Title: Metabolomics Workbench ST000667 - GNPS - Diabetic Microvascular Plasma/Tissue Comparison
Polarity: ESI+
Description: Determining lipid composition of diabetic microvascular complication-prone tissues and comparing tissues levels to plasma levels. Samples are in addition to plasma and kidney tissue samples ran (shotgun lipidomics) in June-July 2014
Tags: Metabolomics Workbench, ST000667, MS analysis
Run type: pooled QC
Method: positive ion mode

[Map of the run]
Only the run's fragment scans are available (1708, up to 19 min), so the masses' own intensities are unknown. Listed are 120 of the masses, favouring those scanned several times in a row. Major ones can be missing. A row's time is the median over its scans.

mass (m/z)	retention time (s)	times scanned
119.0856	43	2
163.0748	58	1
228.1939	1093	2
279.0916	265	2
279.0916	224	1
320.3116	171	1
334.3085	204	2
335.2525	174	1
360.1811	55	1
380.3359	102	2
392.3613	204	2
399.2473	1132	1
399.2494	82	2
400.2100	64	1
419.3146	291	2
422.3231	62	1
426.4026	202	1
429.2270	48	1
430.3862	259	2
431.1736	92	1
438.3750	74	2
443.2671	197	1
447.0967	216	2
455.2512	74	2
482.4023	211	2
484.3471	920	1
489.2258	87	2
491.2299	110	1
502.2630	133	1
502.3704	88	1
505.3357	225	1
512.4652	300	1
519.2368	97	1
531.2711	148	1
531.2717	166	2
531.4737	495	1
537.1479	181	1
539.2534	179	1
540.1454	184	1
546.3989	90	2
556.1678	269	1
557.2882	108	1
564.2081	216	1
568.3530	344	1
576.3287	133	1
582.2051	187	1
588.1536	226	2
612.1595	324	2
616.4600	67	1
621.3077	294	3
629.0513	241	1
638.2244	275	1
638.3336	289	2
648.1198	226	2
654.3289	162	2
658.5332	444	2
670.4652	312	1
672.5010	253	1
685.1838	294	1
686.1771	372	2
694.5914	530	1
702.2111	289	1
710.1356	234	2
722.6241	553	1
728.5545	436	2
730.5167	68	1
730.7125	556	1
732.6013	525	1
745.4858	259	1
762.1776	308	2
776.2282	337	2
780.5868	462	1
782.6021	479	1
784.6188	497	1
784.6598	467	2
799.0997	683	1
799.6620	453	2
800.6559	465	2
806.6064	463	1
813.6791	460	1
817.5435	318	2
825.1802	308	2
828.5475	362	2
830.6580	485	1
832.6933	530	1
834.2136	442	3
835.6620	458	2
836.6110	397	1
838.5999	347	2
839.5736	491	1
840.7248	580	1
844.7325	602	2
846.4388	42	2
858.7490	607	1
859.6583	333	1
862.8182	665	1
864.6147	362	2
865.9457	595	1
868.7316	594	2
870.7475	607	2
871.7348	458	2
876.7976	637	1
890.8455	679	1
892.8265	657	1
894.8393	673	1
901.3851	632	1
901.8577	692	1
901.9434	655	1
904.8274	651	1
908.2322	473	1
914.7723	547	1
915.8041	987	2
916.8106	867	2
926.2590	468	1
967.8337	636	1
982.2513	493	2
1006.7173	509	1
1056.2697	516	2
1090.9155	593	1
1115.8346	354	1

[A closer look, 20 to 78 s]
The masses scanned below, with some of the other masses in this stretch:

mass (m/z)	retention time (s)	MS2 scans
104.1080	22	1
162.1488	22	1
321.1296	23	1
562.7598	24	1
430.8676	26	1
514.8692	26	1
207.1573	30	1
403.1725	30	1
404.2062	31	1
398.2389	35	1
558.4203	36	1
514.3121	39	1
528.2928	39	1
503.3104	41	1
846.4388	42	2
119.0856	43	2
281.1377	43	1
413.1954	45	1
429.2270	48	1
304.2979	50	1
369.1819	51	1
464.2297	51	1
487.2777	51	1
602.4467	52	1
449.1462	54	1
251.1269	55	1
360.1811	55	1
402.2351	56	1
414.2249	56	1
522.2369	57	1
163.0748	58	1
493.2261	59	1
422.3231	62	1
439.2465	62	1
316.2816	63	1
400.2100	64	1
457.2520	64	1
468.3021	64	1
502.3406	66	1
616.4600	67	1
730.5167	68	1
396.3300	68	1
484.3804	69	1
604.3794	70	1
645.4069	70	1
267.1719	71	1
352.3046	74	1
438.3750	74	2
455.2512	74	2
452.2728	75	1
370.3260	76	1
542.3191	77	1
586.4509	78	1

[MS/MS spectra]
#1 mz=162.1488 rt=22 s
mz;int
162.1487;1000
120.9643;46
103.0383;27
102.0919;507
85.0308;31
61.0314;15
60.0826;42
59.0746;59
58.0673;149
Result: The ion is C8H20NO2+. (p = 0.99).
Assigned peaks: 162.1487 = C8H20NO2+ precursor; 102.0919 = C5H12NO+ loss of C3H8O
Candidates for C8H20NO2 [M]+, with the chance of each: 0.14 CCCOC(O)C[N+](C)(C)C (in silico); 0.07 CC(C)OC(O)C[N+](C)(C)C (in silico); 0.04 2,4-dihydroxypentyl(trimethyl)azanium, CC(O)CC(O)C[N+](C)(C)C; 0.75 none of these

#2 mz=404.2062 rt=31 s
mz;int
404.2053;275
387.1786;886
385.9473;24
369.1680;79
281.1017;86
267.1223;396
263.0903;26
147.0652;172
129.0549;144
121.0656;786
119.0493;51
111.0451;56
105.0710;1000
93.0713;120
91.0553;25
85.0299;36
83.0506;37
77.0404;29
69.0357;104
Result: Likely formula C22H26O6 ([M+NH4]+, ion C22H30NO6+). (p = 0.99).
Assigned peaks: 404.2053 = C22H30NO6+ precursor; 387.1786 = C22H27O6+ loss of NH3; 369.1680 = C22H25O5+ loss of H2O + NH3; 281.1017 = C14H17O6+; 267.1223 = C14H19O5+; 147.0652 = C6H11O4+; 129.0549 = C6H9O3+; 121.0656 = C8H9O+; 119.0493 = C8H7O+; 111.0451 = C6H7O2+; 105.0710 = C8H9+
Candidates for C22H26O6 [M+NH4]+, with the chance of each: 0.47 Cc1ccc(C2OC3COC(c4ccc(C)cc4)OC3C(C(O)CO)O2)cc1; 0.06 Cc1cccc(C2OC3COC(c4cccc(C)c4)OC3C(C(O)CO)O2)c1; 0.05 Cc1ccccc1C1OC2COC(c3ccccc3C)OC2C(C(O)CO)O1; 0.04 Cc1ccc(C2OCC(C3OC(c4ccc(C)cc4)OC3C(O)CO)O2)cc1; 0.38 none of these

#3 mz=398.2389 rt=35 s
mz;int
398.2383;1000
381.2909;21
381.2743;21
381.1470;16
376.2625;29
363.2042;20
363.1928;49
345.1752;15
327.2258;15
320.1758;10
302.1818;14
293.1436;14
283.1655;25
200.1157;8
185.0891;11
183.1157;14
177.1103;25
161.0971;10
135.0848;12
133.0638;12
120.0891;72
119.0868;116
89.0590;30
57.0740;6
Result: Best ion formula, uncertain: C21H33N3NaO3+. This ion alone may not settle the call.

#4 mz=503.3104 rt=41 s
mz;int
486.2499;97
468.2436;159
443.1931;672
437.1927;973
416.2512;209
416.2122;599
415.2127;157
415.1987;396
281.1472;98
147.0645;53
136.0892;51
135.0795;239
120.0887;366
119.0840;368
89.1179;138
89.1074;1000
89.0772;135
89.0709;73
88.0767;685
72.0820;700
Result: Small ions: 89.1074 C4H13N2+, 89.0709 C3H9N2O+, 88.0767 C4H10NO+, 72.0820 C4H10N+.

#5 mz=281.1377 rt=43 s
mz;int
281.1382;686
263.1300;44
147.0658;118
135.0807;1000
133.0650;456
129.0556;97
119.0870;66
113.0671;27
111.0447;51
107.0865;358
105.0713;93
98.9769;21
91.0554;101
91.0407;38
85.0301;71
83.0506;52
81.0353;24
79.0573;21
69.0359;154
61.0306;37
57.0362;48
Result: The ion is C15H21O5+. (p = 0.99).
Assigned peaks: 281.1382 = C15H21O5+ precursor; 147.0658 = C6H11O4+; 135.0807 = C9H11O+; 133.0650 = C9H9O+; 129.0556 = C6H9O3+; 111.0447 = C6H7O2+; 107.0865 = C8H11+; 91.0554 = C7H7+

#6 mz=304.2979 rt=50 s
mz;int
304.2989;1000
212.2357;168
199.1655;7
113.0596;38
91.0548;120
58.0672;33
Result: [M]+ of C21H38N: Benzododecinium, CCCCCCCCCCCC[N+](C)(C)Cc1ccccc1, or an isomer much like it. (p = 0.96).
Assigned peaks: 304.2989 = C21H38N+ precursor; 212.2357 = C14H30N+ loss of C7H8; 91.0548 = C7H7+

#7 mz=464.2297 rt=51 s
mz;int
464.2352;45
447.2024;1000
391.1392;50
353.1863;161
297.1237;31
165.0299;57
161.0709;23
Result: Tentative formulas, best first: C25H35KN3O3+, score 0.87. Top candidate: [M+K]+ of C25H35N3O3. Assuming C25H35KN3O3+: assigned ions: 447.2024 C25H32KN2O3+, 391.1392 C21H24KN2O3+.

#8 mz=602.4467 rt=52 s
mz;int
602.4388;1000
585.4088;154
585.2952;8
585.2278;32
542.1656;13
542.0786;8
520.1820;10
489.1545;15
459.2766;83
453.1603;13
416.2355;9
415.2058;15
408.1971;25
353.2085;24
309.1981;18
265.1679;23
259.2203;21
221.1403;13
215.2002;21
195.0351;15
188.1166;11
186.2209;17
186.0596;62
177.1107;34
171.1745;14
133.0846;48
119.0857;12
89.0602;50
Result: Small ions: 119.0857 C9H11+, 89.0602 C4H9O2+. Often a marker: 89.0602 (polyethylene glycol unit); isomers are possible.

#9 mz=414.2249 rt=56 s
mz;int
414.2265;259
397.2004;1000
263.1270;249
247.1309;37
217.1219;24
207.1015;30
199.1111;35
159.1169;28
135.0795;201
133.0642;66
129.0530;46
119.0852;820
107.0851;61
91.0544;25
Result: The ion is C24H32NO5+. (p = 0.99).
Assigned peaks: 414.2265 = C24H32NO5+ precursor; 397.2004 = C24H29O5+ loss of NH3; 263.1270 = C15H19O4+; 135.0795 = C9H11O+; 133.0642 = C9H9O+; 119.0852 = C9H11+; 107.0851 = C8H11+

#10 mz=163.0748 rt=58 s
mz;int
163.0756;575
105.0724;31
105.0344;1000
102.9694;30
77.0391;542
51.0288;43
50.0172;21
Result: The ion is C10H11O2+. (p = 1.00).
Assigned peaks: 163.0756 = C10H11O2+ precursor; 105.0344 = C7H5O+ loss of C3H6O; 77.0391 = C6H5+ loss of C4H6O2
Candidates, with the chance of each: 0.32 Allyl benzoate, C=CCOC(=O)c1ccccc1 as [M+H]+; 0.07 Benzoylacetone, CC(=O)CC(=O)c1ccccc1 as [M+H]+; 0.04 cyclopropyl benzoate, O=C(OC1CC1)c1ccccc1 as [M+H]+; 0.03 3-hydroxypropyl benzoate, O=C(OCCCO)c1ccccc1 as [M+H-H2O]+; 0.03 2-hydroxypropyl benzoate, CC(O)COC(=O)c1ccccc1 as [M+H-H2O]+; 0.51 none of these

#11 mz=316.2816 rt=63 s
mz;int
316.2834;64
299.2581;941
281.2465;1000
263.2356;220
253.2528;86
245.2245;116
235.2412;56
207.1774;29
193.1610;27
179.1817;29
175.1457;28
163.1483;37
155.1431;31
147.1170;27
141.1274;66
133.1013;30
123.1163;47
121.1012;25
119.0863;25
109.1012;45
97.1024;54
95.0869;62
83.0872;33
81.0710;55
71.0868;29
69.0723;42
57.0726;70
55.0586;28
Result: Likely formula C18H34O3 ([M+NH4]+, ion C18H38NO3+). (p = 0.98).
Assigned peaks: 316.2834 = C18H38NO3+ precursor; 299.2581 = C18H35O3+ loss of NH3; 281.2465 = C18H33O2+ loss of H2O + NH3; 263.2356 = C18H31O+ loss of 2 H2O + NH3; 253.2528 = C17H33O+ loss of CH5NO2; 245.2245 = C18H29+; 235.2412 = C17H31+; 141.1274 = C9H17O+; 123.1163 = C9H15+; 109.1012 = C8H13+; 97.1024 = C7H13+; 81.0710 = C6H9+
Candidates for C18H34O3 [M+NH4]+, with the chance of each: 0.19 10-Oxooctadecanoic acid, CCCCCCCCC(=O)CCCCCCCCC(=O)O; 0.13 FA 18:1+1O, CCCCCCCCC1OC1CCCCCCCC(=O)O; 0.10 9-Oxooctadecanoic acid, CCCCCCCCCC(=O)CCCCCCCC(=O)O; 0.03 8-oxo-octadecanoic acid, CCCCCCCCCCC(=O)CCCCCCC(=O)O; 0.03 12-Oxooctadecanoic acid, CCCCCCC(=O)CCCCCCCCCCC(=O)O; 0.52 none of these

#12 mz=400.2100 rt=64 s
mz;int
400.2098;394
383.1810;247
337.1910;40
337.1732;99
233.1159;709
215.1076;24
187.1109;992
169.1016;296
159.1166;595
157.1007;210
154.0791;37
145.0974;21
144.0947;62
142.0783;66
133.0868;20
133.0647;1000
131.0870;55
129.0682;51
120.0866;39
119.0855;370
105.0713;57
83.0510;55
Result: Likely formula C23H26O5 ([M+NH4]+, ion C23H30NO5+). (p = 0.92).
Assigned peaks: 400.2098 = C23H30NO5+ precursor; 233.1159 = C14H17O3+; 187.1109 = C13H15O+; 169.1016 = C13H13+; 159.1166 = C12H15+; 157.1007 = C12H13+; 133.0647 = C9H9O+; 119.0855 = C9H11+

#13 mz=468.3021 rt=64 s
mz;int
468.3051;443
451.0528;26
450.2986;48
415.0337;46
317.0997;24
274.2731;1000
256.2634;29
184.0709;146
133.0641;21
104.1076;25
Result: The ion is C22H47NO7P+. (p = 1.00). Likely class: Glycerophospholipids.
Assigned peaks: 468.3051 = C22H47NO7P+ precursor; 450.2986 = C22H45NO6P+ loss of H2O; 274.2731 = C16H36NO2+

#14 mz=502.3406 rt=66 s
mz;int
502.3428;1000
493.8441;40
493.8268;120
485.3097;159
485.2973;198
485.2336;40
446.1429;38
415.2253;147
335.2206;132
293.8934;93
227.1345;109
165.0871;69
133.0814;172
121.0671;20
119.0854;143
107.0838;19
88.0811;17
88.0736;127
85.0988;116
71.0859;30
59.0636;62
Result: Small ions: 119.0854 C9H11+, 71.0859 C5H11+.

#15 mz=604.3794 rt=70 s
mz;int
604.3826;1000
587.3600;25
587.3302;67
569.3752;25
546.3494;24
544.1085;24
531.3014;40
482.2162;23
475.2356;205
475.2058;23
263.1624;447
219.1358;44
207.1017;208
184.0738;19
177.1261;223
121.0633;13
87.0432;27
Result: [M+NH4]+ of C34H50O8: Cc1cc(CCC(=O)OCCOCCOCCOC(=O)CCc2cc(C)c(O)c(C(C)(C)C)c2)cc(C(C)(C)C)c1O, or an isomer much like it. (p = 0.95).
Assigned peaks: 604.3826 = C34H54NO8+ precursor; 587.3600 = C34H51O8+ loss of NH3; 475.2356 = C26H35O8+; 263.1624 = C16H23O3+; 207.1017 = C12H15O3+; 177.1261 = C12H17O+; 87.0432 = C4H7O2+
Candidates for C34H50O8 [M+NH4]+, with the chance of each: 0.40 Cc1cc(CCC(=O)OCCOCCOCCOC(=O)CCc2cc(C)c(O)c(C(C)(C)C)c2)cc(C(C)(C)C)c1O; 0.05 Cc1cc(O)c(C(C)(C)C)cc1CCC(=O)OCCOCCOCCOC(=O)CCc1cc(C(C)(C)C)c(O)cc1C; 0.55 none of these

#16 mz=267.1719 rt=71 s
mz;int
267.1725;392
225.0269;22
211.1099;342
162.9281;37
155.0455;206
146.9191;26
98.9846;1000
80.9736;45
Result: Best structure, with high confidence: Tributyl phosphate, CCCCOP(=O)(OCCCC)OCCCC (C12H27O4P, [M+H]+). (p = 0.92).
Assigned peaks: 267.1725 = C12H28O4P+ precursor; 211.1099 = C8H20O4P+ loss of C4H8; 155.0455 = C4H12O4P+; 98.9846 = H4O4P+; 80.9736 = H2O3P+
Candidates for C12H27O4P [M+H]+, with the chance of each: 0.92 Tributyl phosphate, CCCCOP(=O)(OCCCC)OCCCC; 0.08 none of these

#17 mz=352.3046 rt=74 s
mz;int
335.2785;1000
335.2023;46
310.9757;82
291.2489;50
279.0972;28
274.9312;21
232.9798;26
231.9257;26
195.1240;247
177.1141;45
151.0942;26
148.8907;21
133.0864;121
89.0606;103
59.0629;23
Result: Likely formula C18H38O5 ([M+NH4]+, ion C18H42NO5+). (p = 0.90).
Assigned peaks: 335.2785 = C18H39O5+ loss of NH3; 195.1240 = C8H19O5+
Candidates for C18H38O5 [M+NH4]+, with the chance of each: 0.49 2-[2-[2-(2-decoxyethoxy)ethoxy]ethoxy]ethanol, CCCCCCCCCCOCCOCCOCCOCCO; 0.04 2-[2-[2-[2-(8-methylnonoxy)ethoxy]ethoxy]ethoxy]ethanol, CC(C)CCCCCCCOCCOCCOCCOCCO; 0.47 none of these

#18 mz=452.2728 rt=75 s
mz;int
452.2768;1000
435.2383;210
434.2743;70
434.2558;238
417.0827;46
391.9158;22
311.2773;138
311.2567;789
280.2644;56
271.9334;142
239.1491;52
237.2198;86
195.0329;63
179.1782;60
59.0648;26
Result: Lipid: LPE 16:1 (C21H42NO7P, [M+H]+).
Assigned peaks: 452.2768 = C21H43NO7P+ precursor; 311.2567 = C19H35O3+; 280.2644 = C18H34NO+; 237.2198 = C16H29O+; 179.1782 = C13H23+

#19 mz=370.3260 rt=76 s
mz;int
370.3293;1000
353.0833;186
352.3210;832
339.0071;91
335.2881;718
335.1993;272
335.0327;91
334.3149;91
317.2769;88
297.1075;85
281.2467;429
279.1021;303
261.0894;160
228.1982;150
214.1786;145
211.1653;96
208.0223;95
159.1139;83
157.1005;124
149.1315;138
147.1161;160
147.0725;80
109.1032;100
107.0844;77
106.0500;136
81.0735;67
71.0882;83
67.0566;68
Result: Small ions: 106.0500 C3H8NO3+.

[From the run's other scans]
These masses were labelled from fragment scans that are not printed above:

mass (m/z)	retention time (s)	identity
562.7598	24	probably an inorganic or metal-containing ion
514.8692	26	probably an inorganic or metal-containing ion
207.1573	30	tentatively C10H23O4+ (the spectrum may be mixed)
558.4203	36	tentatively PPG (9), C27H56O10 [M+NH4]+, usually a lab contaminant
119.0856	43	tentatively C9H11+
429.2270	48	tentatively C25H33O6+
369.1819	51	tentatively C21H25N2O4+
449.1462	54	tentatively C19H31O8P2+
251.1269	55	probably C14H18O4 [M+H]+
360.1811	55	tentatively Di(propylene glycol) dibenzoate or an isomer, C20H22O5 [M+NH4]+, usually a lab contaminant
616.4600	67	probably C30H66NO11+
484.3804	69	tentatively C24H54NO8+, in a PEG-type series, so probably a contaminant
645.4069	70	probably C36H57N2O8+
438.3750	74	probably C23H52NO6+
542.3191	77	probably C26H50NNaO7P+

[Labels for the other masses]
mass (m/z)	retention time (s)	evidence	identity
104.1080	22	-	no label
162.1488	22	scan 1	C8H20NO2+
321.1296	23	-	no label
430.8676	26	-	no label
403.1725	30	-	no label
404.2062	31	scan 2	probably C22H26O6 [M+NH4]+
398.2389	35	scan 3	tentatively C21H33N3NaO3+
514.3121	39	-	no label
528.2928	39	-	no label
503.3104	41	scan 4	no label
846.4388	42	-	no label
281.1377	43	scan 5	C15H21O5+
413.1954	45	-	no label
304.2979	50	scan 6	Benzododecinium or an isomer, C21H38N [M]+, usually a lab contaminant
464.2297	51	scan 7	no label
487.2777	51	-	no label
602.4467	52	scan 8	no label
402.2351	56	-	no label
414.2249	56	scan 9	C24H32NO5+
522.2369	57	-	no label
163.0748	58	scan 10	C10H11O2+
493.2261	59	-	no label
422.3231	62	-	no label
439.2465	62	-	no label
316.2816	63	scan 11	probably C18H34O3 [M+NH4]+
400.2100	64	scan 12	probably C23H26O5 [M+NH4]+
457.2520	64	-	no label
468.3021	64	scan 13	C22H47NO7P+
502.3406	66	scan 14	no label
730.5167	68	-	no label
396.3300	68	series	likely a PEG-type polymer or detergent, one of a series 44.026 Da apart in neutral mass
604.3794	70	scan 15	Cc1cc(CCC(=O)OCCOCCOCCOC(=O)CCc2cc(C)c(O)c(C(C)(C)C)c2)cc(C(C)(C)C)c1O or an isomer, C34H50O8 [M+NH4]+, usually a lab contaminant
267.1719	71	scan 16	Tributyl phosphate, C12H27O4P [M+H]+, usually a lab contaminant
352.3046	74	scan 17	probably C18H38O5 [M+NH4]+, in a PEG-type series, so probably a contaminant
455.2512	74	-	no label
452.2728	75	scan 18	LPE 16:1, C21H42NO7P [M+H]+
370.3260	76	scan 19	no label
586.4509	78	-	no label